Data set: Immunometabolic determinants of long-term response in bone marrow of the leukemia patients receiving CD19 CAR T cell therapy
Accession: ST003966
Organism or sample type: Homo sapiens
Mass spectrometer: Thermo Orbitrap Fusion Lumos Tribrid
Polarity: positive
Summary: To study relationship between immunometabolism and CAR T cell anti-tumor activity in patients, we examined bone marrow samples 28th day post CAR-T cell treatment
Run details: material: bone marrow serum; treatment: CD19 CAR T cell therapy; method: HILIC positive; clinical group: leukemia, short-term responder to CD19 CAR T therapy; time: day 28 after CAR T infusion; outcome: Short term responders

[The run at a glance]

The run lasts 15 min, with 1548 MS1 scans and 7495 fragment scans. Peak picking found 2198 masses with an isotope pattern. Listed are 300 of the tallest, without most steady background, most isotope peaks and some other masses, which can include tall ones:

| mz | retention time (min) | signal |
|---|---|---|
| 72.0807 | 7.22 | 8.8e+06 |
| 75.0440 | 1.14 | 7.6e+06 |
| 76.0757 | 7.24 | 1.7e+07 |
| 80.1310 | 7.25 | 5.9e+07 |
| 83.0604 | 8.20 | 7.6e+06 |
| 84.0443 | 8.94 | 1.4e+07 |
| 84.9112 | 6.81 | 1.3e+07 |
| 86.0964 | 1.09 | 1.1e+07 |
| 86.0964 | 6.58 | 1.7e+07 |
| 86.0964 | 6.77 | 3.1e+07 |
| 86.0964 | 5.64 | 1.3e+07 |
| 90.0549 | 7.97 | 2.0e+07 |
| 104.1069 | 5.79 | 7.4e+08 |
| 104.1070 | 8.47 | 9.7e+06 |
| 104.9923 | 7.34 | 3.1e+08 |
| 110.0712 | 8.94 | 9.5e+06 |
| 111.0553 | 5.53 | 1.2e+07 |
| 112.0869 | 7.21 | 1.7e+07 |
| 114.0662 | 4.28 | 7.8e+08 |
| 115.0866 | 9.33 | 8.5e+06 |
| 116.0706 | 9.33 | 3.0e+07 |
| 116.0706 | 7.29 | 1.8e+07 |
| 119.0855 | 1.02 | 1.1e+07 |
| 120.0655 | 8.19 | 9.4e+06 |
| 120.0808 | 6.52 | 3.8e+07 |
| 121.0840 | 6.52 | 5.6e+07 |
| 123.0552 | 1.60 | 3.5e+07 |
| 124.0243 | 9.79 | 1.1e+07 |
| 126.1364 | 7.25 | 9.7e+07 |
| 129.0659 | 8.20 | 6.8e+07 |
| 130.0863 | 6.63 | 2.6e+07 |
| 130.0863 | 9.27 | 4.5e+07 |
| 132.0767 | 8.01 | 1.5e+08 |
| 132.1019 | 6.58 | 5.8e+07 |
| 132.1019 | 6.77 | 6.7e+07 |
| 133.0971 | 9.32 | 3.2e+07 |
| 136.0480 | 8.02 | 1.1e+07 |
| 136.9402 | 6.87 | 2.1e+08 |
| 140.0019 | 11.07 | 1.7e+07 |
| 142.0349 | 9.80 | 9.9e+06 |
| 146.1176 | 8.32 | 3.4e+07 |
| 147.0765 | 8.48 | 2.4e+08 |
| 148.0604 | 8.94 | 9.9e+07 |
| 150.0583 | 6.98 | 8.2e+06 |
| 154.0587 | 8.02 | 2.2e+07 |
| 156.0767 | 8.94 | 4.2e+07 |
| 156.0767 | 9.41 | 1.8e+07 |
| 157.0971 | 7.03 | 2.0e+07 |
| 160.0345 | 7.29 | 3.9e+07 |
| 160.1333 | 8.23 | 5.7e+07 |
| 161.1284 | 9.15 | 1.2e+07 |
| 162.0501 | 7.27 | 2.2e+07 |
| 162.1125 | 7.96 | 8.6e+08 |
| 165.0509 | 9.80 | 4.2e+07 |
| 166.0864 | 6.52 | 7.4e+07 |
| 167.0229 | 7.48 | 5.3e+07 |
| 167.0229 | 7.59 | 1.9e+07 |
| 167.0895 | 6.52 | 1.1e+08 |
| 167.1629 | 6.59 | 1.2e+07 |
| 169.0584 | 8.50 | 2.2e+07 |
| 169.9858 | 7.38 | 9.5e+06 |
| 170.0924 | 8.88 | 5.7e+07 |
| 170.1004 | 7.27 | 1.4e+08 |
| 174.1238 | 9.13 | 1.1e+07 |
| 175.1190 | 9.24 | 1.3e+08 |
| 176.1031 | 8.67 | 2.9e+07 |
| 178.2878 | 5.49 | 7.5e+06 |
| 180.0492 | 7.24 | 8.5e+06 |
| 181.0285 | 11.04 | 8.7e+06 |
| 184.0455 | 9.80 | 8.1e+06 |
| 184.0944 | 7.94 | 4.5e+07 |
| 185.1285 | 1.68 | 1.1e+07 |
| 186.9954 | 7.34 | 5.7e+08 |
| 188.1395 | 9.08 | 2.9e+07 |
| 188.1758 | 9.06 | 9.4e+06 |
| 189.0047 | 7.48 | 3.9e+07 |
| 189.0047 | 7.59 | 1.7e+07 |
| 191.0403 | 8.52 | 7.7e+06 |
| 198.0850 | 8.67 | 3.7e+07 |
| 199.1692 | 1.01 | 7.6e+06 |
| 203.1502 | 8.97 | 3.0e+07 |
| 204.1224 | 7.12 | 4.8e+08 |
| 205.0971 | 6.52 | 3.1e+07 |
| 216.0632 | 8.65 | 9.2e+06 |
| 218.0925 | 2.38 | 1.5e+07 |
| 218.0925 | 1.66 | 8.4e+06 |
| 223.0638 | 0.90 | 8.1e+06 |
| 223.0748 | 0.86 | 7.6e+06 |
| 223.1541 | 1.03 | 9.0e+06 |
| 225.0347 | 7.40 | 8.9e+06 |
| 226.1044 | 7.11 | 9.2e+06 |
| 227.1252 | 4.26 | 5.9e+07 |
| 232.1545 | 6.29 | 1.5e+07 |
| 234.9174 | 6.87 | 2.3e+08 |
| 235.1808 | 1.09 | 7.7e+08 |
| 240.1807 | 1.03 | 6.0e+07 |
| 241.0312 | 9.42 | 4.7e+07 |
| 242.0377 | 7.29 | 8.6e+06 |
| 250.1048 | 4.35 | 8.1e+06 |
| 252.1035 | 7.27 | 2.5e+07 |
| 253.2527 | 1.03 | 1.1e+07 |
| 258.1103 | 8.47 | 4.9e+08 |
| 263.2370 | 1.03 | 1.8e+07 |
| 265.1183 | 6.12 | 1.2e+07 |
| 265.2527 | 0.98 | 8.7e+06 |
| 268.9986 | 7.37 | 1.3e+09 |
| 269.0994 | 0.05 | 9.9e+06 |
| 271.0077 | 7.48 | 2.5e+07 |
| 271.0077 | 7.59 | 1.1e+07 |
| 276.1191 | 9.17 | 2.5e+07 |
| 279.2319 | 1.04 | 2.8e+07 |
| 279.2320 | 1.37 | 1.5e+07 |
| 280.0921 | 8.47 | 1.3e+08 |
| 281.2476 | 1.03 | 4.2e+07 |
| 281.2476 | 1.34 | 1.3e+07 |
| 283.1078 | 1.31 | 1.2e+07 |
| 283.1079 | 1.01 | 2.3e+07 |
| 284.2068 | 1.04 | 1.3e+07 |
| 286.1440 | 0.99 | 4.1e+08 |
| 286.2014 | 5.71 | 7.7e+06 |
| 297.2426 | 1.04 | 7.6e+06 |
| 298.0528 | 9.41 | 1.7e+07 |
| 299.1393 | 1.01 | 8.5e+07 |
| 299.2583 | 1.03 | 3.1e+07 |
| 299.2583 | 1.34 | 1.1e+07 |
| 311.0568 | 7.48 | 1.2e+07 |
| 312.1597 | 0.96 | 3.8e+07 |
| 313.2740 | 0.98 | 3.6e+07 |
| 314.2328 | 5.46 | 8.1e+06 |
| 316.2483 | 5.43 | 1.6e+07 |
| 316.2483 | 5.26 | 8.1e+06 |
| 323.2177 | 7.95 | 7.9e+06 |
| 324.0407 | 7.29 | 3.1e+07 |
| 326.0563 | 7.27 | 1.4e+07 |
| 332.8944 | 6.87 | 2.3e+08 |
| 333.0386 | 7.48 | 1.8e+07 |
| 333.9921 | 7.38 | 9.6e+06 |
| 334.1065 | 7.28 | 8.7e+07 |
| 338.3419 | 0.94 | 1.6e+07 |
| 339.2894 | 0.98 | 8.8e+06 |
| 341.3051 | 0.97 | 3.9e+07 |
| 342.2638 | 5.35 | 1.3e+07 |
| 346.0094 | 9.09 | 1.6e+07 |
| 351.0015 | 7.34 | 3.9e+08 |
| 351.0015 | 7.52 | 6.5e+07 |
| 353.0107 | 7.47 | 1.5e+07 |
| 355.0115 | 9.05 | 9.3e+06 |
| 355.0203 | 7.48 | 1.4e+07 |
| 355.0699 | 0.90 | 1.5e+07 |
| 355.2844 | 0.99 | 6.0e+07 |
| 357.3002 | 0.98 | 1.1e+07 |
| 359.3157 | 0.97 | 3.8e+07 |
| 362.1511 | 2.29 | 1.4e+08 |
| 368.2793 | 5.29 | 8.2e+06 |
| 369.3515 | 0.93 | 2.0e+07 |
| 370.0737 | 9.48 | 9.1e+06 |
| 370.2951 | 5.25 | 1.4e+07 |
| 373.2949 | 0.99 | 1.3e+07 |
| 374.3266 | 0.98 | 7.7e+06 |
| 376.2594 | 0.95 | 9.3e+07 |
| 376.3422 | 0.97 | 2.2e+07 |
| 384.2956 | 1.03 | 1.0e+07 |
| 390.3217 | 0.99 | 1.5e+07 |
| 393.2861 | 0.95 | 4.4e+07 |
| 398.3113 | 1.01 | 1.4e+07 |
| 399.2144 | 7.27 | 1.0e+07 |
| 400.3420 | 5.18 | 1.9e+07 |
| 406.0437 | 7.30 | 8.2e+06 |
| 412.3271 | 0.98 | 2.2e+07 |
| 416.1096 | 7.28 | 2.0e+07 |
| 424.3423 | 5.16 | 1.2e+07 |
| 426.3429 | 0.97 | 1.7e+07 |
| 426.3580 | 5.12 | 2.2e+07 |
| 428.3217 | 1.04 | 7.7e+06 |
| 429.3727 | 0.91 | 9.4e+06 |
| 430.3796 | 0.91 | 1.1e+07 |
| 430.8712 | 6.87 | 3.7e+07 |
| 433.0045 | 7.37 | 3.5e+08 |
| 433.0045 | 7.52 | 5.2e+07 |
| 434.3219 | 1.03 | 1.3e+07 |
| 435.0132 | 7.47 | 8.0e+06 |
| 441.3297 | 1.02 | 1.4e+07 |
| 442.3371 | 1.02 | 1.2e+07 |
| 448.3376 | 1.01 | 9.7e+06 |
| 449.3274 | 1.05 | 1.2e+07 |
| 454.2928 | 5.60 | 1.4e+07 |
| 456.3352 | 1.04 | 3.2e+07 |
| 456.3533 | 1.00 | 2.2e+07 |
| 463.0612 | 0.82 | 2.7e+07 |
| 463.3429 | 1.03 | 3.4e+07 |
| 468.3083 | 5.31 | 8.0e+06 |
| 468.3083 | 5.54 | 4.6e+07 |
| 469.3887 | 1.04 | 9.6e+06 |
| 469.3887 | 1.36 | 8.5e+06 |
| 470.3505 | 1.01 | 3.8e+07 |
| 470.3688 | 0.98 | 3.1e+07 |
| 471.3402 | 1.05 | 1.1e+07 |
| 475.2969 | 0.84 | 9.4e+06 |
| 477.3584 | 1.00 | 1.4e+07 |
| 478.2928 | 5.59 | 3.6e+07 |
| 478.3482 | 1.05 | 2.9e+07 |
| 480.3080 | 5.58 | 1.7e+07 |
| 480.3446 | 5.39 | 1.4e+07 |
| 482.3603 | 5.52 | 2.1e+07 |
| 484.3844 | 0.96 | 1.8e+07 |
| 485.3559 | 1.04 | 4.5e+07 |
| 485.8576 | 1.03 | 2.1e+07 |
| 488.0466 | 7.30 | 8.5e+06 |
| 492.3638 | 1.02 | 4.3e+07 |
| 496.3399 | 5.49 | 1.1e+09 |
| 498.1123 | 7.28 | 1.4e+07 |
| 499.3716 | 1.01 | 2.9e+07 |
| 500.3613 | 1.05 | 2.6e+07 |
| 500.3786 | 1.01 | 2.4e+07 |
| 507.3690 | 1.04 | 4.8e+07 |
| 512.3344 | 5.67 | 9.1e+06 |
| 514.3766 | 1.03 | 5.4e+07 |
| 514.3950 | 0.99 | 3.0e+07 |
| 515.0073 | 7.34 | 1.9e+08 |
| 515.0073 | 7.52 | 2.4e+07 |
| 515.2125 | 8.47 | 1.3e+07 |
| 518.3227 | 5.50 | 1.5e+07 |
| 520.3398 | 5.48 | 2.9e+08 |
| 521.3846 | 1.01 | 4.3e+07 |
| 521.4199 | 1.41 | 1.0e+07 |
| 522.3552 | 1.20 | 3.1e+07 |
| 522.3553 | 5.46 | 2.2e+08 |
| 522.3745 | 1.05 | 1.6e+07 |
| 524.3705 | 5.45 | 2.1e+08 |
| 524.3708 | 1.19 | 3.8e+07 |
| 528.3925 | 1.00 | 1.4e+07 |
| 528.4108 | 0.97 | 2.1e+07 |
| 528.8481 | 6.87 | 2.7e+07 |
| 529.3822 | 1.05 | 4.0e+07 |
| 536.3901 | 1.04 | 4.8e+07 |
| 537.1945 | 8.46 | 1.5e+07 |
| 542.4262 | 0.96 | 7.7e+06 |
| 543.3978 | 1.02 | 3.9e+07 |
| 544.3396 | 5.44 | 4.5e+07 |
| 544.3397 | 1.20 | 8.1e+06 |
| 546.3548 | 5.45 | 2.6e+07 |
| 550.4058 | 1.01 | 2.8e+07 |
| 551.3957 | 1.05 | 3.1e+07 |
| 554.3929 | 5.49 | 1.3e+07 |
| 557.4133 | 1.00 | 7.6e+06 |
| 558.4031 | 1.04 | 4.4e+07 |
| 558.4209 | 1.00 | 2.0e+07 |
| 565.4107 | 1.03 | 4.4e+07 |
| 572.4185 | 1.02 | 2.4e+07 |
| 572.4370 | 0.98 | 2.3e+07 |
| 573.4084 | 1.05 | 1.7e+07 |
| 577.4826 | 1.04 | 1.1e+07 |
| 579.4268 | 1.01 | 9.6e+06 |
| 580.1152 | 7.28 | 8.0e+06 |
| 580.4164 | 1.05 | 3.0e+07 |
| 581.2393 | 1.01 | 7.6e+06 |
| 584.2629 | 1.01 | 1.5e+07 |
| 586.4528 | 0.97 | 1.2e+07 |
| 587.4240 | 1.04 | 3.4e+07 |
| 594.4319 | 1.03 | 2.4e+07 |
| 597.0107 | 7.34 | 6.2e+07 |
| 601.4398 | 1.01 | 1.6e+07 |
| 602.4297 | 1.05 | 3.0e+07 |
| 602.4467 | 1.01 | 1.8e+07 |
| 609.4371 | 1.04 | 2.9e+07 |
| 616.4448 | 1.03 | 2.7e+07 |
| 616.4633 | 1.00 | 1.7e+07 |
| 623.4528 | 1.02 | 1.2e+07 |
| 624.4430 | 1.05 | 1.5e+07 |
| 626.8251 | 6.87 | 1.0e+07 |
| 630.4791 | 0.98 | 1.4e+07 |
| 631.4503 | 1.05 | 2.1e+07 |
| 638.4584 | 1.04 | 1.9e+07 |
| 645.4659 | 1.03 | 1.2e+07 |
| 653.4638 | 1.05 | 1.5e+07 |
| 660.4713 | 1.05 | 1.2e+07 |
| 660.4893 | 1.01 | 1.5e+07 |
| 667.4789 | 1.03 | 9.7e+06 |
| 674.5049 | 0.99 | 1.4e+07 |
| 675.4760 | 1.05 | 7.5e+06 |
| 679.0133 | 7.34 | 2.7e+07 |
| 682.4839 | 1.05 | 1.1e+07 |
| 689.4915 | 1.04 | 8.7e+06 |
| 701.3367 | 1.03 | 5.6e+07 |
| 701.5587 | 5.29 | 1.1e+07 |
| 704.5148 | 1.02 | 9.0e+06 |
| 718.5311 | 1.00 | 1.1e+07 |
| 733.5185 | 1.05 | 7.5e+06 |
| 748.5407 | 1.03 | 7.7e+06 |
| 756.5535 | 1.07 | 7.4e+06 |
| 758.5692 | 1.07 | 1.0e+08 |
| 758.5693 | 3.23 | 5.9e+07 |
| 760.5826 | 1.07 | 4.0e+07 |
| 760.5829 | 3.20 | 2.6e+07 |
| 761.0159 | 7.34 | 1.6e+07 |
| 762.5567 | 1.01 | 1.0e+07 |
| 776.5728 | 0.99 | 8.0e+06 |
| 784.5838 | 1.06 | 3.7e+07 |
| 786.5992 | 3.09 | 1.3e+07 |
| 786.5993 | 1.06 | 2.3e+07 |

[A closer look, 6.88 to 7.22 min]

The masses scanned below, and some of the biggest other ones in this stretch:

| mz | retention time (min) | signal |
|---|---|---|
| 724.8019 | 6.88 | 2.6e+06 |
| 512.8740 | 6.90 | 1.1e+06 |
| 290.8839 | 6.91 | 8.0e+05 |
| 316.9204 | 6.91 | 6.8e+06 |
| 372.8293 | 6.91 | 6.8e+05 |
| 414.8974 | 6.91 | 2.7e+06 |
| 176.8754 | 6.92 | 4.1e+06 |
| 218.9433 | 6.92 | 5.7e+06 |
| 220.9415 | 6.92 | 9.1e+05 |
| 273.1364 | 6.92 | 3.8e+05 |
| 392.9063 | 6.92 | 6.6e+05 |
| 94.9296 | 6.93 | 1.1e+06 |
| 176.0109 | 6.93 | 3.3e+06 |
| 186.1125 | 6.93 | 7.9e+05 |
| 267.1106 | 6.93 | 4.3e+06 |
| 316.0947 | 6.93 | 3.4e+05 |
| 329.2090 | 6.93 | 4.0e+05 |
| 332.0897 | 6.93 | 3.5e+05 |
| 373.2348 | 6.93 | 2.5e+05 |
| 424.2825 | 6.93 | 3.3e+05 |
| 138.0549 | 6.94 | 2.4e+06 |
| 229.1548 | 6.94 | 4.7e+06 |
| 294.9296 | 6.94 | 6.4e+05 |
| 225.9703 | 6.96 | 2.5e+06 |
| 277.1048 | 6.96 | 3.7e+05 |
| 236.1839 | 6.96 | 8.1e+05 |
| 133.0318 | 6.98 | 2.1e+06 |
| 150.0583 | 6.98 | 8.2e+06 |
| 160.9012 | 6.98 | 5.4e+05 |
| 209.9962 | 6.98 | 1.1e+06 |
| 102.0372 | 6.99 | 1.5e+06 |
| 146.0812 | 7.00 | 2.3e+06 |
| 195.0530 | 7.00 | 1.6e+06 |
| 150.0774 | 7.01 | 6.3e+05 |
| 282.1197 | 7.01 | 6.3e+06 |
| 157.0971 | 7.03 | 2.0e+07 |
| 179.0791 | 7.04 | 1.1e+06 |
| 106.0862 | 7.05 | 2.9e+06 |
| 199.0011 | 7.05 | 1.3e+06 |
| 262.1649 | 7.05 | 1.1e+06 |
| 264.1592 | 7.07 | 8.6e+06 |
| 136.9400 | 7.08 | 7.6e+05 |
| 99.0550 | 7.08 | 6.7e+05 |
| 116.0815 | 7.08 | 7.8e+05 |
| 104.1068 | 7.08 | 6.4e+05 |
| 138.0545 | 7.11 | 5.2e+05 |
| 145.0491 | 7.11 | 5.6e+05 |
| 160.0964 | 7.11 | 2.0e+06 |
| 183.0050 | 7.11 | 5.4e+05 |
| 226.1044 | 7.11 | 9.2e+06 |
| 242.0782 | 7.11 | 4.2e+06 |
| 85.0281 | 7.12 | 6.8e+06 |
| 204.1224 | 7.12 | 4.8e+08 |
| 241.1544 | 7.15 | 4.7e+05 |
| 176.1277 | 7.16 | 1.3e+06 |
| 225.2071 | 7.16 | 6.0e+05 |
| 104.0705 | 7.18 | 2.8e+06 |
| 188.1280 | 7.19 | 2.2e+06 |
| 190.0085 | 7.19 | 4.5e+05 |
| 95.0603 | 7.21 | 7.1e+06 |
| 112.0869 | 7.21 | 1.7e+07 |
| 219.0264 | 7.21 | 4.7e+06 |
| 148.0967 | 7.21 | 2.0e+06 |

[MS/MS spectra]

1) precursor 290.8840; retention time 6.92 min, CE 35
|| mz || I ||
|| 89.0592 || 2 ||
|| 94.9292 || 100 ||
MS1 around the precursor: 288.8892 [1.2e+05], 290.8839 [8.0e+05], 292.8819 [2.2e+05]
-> Reads as inorganic or metal-containing ion.

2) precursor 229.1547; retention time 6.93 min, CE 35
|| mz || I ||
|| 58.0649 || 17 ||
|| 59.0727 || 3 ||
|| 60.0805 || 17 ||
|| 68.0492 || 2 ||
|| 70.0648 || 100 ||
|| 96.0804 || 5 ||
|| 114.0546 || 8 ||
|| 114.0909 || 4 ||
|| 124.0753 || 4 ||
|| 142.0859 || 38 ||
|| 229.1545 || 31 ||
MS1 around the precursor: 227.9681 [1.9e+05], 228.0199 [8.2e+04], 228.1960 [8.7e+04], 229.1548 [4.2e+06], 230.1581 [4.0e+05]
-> Composition C11H21N2O3+; not identified further. Class: Carboxylic acids and derivatives.
Annotated peaks:
  58.0649 C3H8N+
  60.0805 C3H10N+
  70.0648 C4H8N+
  96.0804 C6H10N+
  114.0546 C5H8NO2+
  142.0859 C7H12NO2+ (loss of C4H9NO)
  229.1545 precursor

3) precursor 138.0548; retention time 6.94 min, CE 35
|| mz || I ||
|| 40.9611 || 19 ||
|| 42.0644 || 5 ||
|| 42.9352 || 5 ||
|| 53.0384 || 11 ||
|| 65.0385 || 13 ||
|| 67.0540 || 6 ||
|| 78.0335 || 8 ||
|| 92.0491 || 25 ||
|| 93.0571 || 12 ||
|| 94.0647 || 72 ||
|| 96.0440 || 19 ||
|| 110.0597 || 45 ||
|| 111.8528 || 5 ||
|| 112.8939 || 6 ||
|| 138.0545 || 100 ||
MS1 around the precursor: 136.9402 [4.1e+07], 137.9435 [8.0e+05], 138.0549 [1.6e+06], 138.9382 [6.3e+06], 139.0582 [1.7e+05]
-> Composition C7H8NO2+; not identified further. Class: Pyridines and derivatives.
Annotated peaks:
  53.0384 C4H5+ (loss of C3H3NO2)
  65.0385 C5H5+ (loss of C2H3NO2)
  67.0540 C5H7+ (loss of C2HNO2)
  78.0335 C5H4N+ (loss of C2H4O2)
  92.0491 C6H6N+ (loss of CH2O2)
  93.0571 C6H7N+•
  94.0647 C6H8N+ (loss of CO2)
  96.0440 C5H6NO+ (loss of C2H2O)
  110.0597 C6H8NO+ (loss of CO)
  138.0545 precursor

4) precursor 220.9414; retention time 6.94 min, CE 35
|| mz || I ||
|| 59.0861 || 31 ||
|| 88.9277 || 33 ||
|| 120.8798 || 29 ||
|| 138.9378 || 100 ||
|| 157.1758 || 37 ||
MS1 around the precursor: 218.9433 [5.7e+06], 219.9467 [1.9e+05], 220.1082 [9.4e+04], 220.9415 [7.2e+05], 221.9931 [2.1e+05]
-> Reads as inorganic or metal-containing ion.

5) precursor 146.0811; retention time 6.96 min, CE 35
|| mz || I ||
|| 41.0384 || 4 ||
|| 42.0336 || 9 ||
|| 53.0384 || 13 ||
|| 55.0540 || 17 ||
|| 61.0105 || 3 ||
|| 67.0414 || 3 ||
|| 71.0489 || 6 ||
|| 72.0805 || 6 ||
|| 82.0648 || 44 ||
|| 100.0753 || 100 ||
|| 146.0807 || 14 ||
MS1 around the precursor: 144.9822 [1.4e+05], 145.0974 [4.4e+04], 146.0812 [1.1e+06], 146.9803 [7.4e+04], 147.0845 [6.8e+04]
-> C6H12NO3+; most likely C6H11NO3 as [M+H]+. No structure assigned. Class: Carboxylic acids and derivatives.
Candidates for C6H11NO3 [M+H]+, with the chance of each:
  CN1CC(O)CC1C(=O)O 0.30
  O=C(O)C1CCC(O)CN1 0.09
  none of these 0.61
Annotated peaks:
  41.0384 C3H5+
  42.0336 C2H4N+
  53.0384 C4H5+ (loss of C2H7NO3)
  55.0540 C4H7+ (loss of C2H5NO3)
  71.0489 C4H7O+ (loss of C2H5NO2)
  72.0805 C4H10N+ (loss of C2H2O3)
  82.0648 C5H8N+ (loss of CH2O2 + H2O)
  100.0753 C5H10NO+ (loss of CH2O2)
  146.0807 precursor

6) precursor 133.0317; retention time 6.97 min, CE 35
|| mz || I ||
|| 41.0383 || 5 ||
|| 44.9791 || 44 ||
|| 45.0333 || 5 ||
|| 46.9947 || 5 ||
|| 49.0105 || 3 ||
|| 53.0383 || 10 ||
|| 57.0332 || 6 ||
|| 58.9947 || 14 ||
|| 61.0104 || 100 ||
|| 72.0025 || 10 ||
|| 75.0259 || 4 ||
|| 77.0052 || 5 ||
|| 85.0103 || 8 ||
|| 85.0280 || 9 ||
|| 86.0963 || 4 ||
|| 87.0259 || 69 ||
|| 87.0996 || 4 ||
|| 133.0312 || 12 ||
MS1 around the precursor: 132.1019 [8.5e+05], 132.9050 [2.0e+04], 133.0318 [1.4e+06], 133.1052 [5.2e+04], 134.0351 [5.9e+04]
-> Composition C5H9O2S+; not identified further.
Annotated peaks:
  41.0383 C3H5+ (loss of C2H4O2S)
  44.9791 CHS+ (loss of C4H8O2)
  45.0333 C2H5O+ (loss of C3H4OS)
  46.9947 CH3S+ (loss of C4H6O2)
  53.0383 C4H5+ (loss of CH4O2S)
  57.0332 C3H5O+ (loss of C2H4OS)
  58.9947 C2H3S+ (loss of C3H6O2)
  61.0104 C2H5S+ (loss of C3H4O2)
  75.0259 C3H7S+ (loss of C2H2O2)
  77.0052 C2H5OS+ (loss of C3H4O)
  85.0103 C4H5S+ (loss of CH4O2)
  85.0280 C4H5O2+ (loss of CH4S)
  87.0259 C4H7S+ (loss of CH2O2)
  133.0312 precursor

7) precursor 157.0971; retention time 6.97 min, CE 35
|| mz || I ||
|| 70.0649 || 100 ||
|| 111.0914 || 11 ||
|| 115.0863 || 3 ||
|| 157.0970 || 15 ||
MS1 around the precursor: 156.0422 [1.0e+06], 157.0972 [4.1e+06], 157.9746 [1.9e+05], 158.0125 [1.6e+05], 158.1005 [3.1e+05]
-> C7H13N2O2+; most likely C7H12N2O2 as [M+H]+. No structure assigned. Class: Carboxylic acids and derivatives.
Candidates for C7H12N2O2 [M+H]+, with the chance of each:
  4-Homoectoine, CC1=NCCCC(C(=O)O)N1 0.16
  none of these 0.84
Annotated peaks:
  70.0649 C4H8N+ (loss of C3H5NO2)
  111.0914 C6H11N2+ (loss of CH2O2)
  157.0970 precursor

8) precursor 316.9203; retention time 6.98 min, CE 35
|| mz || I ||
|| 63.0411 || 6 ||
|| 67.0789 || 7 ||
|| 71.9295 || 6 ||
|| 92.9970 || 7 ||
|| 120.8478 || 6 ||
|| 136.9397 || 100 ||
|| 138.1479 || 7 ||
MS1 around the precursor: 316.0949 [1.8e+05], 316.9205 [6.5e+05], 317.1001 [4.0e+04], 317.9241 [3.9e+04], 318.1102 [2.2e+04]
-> Reads as inorganic or metal-containing ion. A better scan would help confirm this.

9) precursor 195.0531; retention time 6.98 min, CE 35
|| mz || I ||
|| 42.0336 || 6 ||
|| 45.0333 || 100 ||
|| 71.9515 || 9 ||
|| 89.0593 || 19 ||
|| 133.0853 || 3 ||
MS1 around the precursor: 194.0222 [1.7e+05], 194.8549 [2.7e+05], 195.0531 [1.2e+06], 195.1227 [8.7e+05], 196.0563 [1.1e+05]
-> C7H12KN2O2+; most likely C7H12N2O2 as [M+K]+. No structure assigned. Class: Carboxylic acids and derivatives. Another ion of the same compound would help confirm this.
Annotated peaks:
  42.0336 C2H4N+
  45.0333 C2H5O+

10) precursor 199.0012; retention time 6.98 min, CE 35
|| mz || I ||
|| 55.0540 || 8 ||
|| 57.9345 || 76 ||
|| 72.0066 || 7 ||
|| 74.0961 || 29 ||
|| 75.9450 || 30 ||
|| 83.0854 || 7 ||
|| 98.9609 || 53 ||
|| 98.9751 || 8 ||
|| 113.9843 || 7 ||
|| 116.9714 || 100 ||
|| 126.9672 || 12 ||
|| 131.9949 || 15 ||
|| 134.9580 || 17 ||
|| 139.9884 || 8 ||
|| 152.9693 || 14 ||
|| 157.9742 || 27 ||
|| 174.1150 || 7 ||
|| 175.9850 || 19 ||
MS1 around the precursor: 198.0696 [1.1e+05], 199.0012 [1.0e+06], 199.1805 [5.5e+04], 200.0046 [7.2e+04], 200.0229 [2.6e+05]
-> Reads as inorganic or metal-containing ion.

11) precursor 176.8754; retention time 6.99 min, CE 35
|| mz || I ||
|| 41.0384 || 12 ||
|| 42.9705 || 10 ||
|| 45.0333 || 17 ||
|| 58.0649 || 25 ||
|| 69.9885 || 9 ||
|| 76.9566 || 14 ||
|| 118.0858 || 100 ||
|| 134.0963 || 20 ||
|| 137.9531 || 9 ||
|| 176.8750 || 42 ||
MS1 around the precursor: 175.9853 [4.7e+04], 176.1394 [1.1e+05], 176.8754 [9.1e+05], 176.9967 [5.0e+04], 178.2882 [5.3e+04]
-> No confident formula. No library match.

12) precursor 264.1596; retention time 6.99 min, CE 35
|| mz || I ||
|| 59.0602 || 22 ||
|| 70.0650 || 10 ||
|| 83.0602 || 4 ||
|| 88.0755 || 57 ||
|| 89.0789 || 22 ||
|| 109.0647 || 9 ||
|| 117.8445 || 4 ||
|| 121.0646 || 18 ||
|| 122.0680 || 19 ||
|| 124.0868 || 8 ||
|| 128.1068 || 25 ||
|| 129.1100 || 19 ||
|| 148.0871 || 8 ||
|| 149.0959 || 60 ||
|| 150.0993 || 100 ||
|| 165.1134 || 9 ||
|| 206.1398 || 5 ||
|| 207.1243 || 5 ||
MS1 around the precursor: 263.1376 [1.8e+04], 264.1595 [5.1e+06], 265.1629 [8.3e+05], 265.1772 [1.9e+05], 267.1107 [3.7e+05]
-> C15H22NO3+; most likely C15H21NO3 as [M+H]+. No structure assigned. Some main peaks are unassigned, so the spectrum may be mixed.

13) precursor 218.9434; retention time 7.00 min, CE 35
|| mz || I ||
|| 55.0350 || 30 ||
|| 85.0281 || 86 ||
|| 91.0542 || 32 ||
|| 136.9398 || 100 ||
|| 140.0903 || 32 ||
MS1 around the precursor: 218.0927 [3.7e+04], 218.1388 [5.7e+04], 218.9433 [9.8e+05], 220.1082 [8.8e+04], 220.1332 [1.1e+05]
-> Reads as salt cluster ion (C2H6O6PNaK+). A better scan would help confirm this.

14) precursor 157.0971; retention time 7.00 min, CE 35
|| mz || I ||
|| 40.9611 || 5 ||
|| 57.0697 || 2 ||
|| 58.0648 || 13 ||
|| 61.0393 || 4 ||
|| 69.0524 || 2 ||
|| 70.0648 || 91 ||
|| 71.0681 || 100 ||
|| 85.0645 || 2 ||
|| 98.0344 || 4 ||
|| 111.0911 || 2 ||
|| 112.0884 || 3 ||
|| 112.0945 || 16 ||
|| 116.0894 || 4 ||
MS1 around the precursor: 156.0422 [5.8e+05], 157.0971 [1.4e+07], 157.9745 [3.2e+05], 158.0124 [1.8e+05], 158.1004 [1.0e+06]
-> Composition C7H13N2O2+; not identified further. Some main peaks are unassigned, so the spectrum may be mixed.

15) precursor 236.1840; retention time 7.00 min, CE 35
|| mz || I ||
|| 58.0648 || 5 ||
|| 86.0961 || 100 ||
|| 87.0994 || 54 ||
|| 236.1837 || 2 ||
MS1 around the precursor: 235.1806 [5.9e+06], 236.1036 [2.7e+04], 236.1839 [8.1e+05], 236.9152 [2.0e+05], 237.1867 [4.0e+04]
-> C14H23N2O+; most likely C14H22N2O as [M+H]+. No structure assigned. The selected precursor is its M+1 isotope peak.

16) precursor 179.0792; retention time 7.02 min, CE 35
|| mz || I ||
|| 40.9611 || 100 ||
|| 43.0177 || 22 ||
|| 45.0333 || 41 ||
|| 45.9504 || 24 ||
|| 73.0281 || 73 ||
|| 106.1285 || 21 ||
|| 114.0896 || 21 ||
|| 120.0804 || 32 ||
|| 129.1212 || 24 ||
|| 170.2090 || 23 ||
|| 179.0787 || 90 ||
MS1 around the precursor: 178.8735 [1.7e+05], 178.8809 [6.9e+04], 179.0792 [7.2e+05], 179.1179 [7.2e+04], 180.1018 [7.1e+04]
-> Appears at about the same time as scan 7, and the two masses fit one molecule, C7H12N2O2, as [M+H]+ there and [M+Na]+ here. So this ion is probably C7H12N2NaO2+.

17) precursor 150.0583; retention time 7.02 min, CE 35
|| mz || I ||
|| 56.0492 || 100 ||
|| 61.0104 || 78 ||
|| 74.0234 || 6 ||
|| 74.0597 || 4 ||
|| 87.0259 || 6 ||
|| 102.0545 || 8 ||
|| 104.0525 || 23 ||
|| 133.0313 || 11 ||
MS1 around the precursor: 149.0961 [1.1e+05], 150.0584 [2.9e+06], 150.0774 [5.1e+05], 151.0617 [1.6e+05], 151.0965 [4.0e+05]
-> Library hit: Methionine; C5H11NO2S; [M+H]+; NC(CCSC)C(=O)O. Isomers are not excluded.
Annotated peaks:
  56.0492 C3H6N+ (loss of C2H6O2S)
  61.0104 C2H5S+ (loss of C3H7NO2)
  74.0234 C2H4NO2+ (loss of C3H8S)
  74.0597 C3H8NO+ (loss of C2H4OS)
  87.0259 C4H7S+ (loss of CH5NO2)
  102.0545 C4H8NO2+ (loss of CH4S)
  104.0525 C4H10NS+ (loss of CH2O2)
  133.0313 C5H9O2S+ (loss of NH3)

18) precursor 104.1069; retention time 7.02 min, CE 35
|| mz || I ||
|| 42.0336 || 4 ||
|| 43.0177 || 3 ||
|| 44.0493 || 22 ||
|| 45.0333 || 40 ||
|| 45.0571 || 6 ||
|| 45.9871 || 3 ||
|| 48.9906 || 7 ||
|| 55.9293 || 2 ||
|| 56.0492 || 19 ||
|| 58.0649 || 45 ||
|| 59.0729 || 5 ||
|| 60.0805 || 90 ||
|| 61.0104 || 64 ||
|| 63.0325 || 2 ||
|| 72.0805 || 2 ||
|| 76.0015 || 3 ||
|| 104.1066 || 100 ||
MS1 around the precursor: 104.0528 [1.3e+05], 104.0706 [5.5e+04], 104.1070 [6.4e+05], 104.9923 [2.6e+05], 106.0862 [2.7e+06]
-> [M]+ of C5H14NO; probably Choline, C[N+](C)(C)CCO or a near isomer. Class: Organonitrogen compounds.
Candidates for C5H14NO [M]+, with the chance of each:
  Choline, C[N+](C)(C)CCO 0.45
  none of these 0.55
Annotated peaks:
  42.0336 C2H4N+
  44.0493 C2H6N+ (loss of C3H8O)
  45.0333 C2H5O+ (loss of C3H9N)
  56.0492 C3H6N+
  58.0649 C3H8N+ (loss of C2H6O)
  60.0805 C3H10N+ (loss of C2H4O)
  104.1066 precursor

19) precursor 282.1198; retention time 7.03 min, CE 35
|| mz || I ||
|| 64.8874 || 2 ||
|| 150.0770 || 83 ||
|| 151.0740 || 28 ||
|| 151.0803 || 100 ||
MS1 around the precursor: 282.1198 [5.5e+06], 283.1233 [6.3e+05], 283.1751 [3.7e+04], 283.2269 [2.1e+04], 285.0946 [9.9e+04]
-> Composition C11H16N5O4+; not identified further. Class: Purine nucleosides.
Annotated peaks:
  150.0770 C6H8N5+

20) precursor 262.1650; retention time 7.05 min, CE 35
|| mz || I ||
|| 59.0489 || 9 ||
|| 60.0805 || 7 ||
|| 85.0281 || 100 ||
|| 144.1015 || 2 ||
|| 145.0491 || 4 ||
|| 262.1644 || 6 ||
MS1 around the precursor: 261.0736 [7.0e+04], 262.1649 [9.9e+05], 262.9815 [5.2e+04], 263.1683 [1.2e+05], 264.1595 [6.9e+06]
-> acylcarnitine; CAR 5:0;O; C12H23NO5; [M+H]+.
Annotated peaks:
  59.0489 C3H7O+
  60.0805 C3H10N+
  85.0281 C4H5O2+
  145.0491 C6H9O4+
  262.1644 precursor

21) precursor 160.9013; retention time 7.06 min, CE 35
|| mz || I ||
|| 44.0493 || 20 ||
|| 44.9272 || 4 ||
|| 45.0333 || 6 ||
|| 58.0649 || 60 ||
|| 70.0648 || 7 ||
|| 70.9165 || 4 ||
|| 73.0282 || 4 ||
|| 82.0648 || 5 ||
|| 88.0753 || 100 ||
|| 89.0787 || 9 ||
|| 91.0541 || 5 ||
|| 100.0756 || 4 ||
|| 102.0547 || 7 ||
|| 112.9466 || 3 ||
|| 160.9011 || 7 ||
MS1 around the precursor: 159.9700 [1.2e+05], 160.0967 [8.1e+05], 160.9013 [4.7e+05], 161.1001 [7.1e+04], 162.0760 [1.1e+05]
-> No confident formula. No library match.

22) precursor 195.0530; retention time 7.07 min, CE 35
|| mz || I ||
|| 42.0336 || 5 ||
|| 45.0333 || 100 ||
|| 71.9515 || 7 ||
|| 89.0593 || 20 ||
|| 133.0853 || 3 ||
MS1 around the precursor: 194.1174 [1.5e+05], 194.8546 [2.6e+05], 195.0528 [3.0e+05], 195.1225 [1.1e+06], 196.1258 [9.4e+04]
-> C7H12KN2O2+; most likely C7H12N2O2 as [M+K]+. No structure assigned. Another ion of the same compound would help confirm this. The spectrum may be mixed.
Annotated peaks:
  42.0336 C2H4N+
  45.0333 C2H5O+

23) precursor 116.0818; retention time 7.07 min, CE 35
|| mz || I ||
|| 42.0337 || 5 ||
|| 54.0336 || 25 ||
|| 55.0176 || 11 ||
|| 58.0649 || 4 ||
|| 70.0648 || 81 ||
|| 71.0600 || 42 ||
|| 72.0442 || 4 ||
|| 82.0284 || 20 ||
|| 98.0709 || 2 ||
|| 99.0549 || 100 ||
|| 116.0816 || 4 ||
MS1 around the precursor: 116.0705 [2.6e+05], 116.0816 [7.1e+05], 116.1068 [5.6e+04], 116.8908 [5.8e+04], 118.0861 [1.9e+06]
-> Composition C4H10N3O+; not identified further.
Annotated peaks:
  42.0337 C2H4N+ (loss of C2H6N2O)
  54.0336 C3H4N+ (loss of CH6N2O)
  55.0176 C3H3O+ (loss of CH7N3)
  58.0649 C3H8N+ (loss of CH2N2O)
  71.0600 C3H7N2+ (loss of CH3NO)
  72.0442 C3H6NO+ (loss of CH4N2)
  99.0549 C4H7N2O+ (loss of NH3)
  116.0816 precursor

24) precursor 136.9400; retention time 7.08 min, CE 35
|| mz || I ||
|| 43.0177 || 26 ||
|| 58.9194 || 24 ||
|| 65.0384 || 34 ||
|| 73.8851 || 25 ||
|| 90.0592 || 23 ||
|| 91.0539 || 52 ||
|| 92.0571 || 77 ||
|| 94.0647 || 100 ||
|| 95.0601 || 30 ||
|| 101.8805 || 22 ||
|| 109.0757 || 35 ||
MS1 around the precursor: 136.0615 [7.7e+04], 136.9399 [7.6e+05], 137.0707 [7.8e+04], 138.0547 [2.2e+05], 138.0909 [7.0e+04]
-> No confident formula. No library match.

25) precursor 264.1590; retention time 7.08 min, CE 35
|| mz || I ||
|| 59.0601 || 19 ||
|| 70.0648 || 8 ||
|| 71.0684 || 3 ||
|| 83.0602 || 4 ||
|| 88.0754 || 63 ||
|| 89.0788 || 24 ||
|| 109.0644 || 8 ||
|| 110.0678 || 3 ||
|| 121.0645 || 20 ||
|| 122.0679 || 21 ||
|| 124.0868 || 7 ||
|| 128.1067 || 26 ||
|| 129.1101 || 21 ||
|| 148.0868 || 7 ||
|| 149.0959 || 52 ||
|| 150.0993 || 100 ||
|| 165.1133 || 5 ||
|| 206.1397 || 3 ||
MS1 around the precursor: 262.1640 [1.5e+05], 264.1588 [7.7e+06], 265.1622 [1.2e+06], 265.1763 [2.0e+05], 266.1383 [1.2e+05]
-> C15H22NO3+; most likely C15H21NO3 as [M+H]+. No structure assigned. Some main peaks are unassigned, so the spectrum may be mixed.

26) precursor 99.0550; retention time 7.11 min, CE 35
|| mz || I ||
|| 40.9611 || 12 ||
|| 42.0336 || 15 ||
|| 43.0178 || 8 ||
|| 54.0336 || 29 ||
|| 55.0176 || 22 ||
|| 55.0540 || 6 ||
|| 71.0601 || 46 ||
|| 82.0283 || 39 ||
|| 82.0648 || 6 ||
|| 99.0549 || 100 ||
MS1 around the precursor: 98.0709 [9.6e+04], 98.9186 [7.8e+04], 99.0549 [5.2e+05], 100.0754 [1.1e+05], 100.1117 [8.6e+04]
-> Composition C4H7N2O+; not identified further.
Annotated peaks:
  42.0336 C2H4N+ (loss of C2H3NO)
  43.0178 C2H3O+ (loss of C2H4N2)
  54.0336 C3H4N+ (loss of CH3NO)
  55.0176 C3H3O+ (loss of CH4N2)
  71.0601 C3H7N2+ (loss of CO)
  82.0283 C4H4NO+ (loss of NH3)
  99.0549 precursor

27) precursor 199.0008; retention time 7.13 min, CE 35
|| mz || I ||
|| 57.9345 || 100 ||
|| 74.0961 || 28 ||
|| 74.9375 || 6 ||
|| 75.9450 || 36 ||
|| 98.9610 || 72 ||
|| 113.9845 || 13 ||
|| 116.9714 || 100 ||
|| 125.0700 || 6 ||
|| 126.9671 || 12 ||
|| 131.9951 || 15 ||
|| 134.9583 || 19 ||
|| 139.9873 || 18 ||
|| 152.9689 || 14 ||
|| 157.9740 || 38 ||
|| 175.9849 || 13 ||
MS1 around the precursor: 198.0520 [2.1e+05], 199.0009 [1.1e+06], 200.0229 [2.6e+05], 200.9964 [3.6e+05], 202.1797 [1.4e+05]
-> Reads as inorganic or metal-containing ion.

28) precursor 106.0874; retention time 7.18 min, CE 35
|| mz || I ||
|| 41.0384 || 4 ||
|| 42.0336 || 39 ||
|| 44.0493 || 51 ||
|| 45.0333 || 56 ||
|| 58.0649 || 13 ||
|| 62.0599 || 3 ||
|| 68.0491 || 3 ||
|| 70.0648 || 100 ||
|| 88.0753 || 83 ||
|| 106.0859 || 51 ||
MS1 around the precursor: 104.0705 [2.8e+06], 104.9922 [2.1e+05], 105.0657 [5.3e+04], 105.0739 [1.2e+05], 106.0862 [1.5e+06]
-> Composition C4H12NO2+; not identified further.
Annotated peaks:
  41.0384 C3H5+
  42.0336 C2H4N+
  44.0493 C2H6N+ (loss of C2H6O2)
  45.0333 C2H5O+ (loss of C2H7NO)
  58.0649 C3H8N+ (loss of CH4O2)
  70.0648 C4H8N+ (loss of 2 H2O)
  88.0753 C4H10NO+ (loss of H2O)
  106.0859 precursor

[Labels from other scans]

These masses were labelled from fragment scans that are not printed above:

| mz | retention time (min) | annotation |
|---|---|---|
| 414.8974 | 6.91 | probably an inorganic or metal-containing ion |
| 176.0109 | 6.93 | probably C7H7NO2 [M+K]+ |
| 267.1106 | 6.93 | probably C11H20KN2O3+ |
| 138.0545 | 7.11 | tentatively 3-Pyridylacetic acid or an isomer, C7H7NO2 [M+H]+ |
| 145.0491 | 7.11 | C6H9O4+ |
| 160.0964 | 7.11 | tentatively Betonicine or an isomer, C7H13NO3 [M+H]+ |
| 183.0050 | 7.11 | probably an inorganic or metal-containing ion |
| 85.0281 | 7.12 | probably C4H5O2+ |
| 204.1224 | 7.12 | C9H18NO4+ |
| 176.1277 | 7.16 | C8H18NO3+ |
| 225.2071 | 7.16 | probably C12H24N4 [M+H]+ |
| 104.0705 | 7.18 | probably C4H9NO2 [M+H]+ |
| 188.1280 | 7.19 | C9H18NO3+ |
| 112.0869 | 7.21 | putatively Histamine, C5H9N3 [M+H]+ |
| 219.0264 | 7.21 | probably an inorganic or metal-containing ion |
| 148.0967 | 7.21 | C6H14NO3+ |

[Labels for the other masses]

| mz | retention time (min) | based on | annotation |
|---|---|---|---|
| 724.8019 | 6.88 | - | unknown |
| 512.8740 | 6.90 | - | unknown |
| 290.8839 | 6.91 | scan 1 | probably an inorganic or metal-containing ion |
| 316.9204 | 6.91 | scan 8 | probably an inorganic or metal-containing ion |
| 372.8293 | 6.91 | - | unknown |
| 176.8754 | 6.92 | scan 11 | unknown |
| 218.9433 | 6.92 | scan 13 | probably a salt cluster ion |
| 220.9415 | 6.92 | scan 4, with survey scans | probably an isotope peak of 218.9433 |
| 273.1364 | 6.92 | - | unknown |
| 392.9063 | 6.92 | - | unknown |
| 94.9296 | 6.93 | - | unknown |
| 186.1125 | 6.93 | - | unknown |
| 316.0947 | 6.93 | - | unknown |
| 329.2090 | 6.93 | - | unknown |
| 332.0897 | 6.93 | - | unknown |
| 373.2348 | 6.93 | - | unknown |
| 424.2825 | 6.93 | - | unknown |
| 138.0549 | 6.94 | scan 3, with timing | probably [M+H]+ of the molecule that gives 176.0109 (C7H7NO2) |
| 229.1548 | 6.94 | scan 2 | C11H21N2O3+ |
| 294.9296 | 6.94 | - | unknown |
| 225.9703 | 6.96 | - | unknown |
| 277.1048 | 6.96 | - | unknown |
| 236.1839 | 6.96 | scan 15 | perhaps an isotope peak of C14H23N2O+ |
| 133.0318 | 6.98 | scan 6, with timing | probably [M+H-NH3]+ of the molecule that gives 150.0583 (putatively Methionine) |
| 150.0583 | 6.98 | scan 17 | putatively Methionine, C5H11NO2S [M+H]+ |
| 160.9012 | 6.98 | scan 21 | unknown |
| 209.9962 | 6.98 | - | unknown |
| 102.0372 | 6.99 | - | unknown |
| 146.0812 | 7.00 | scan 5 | probably C6H11NO3 [M+H]+ |
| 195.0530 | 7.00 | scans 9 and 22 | probably C7H12N2O2 [M+K]+ |
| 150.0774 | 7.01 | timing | probably an in-source fragment of the molecule that gives 282.1197 (C11H16N5O4+) |
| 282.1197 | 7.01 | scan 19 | C11H16N5O4+ |
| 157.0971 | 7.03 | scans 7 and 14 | probably C7H12N2O2 [M+H]+ |
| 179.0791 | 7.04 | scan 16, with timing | probably [M+Na]+ of the molecule that gives 157.0971 (C7H12N2O2) |
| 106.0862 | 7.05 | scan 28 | C4H12NO2+ |
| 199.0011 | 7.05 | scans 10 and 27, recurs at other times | probably an inorganic or metal-containing ion (perhaps background, or a peak's tail) |
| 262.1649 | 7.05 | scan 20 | CAR 5:0;O, C12H23NO5 [M+H]+ |
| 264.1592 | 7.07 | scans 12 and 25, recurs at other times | probably C15H21NO3 [M+H]+ (the spectrum may be mixed) (perhaps background, or a peak's tail) |
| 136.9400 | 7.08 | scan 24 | unknown |
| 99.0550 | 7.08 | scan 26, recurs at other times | C4H7N2O+ (perhaps background, or a peak's tail) |
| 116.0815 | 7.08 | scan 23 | C4H10N3O+ |
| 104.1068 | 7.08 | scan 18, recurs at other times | likely Choline or an isomer, C5H14NO [M]+ (perhaps background, or a peak's tail) |
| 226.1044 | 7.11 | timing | probably [M+Na]+ of the molecule that gives 204.1224 (C9H17NO4) |
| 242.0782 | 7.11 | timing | probably [M+K]+ of the molecule that gives 204.1224 (C9H17NO4) |
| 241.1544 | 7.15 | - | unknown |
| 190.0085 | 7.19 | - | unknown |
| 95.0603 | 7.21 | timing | probably [M+H-NH3]+ of the molecule that gives 112.0869 (putatively Histamine) |

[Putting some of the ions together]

- At 6.93 min, 2 masses probably come from one molecule, C7H7NO2: 176.0109 [M+K]+ and 138.0549 [M+H]+.
- At 6.98 min, 2 masses probably come from one molecule, putatively Methionine (C5H11NO2S): 150.0583 [M+H]+ and 133.0318 [M+H-NH3]+.
- At 7.03 min, 2 masses probably come from one molecule, C7H12N2O2: 157.0971 [M+H]+ and 179.0791 [M+Na]+.
- At 7.12 min, 3 masses probably come from one molecule, C9H17NO4: 204.1224 [M+H]+, 226.1044 [M+Na]+ and 242.0782 [M+K]+.
- At 7.21 min, 2 masses probably come from one molecule, putatively Histamine (C5H9N3): 112.0869 [M+H]+ and 95.0603 [M+H-NH3]+.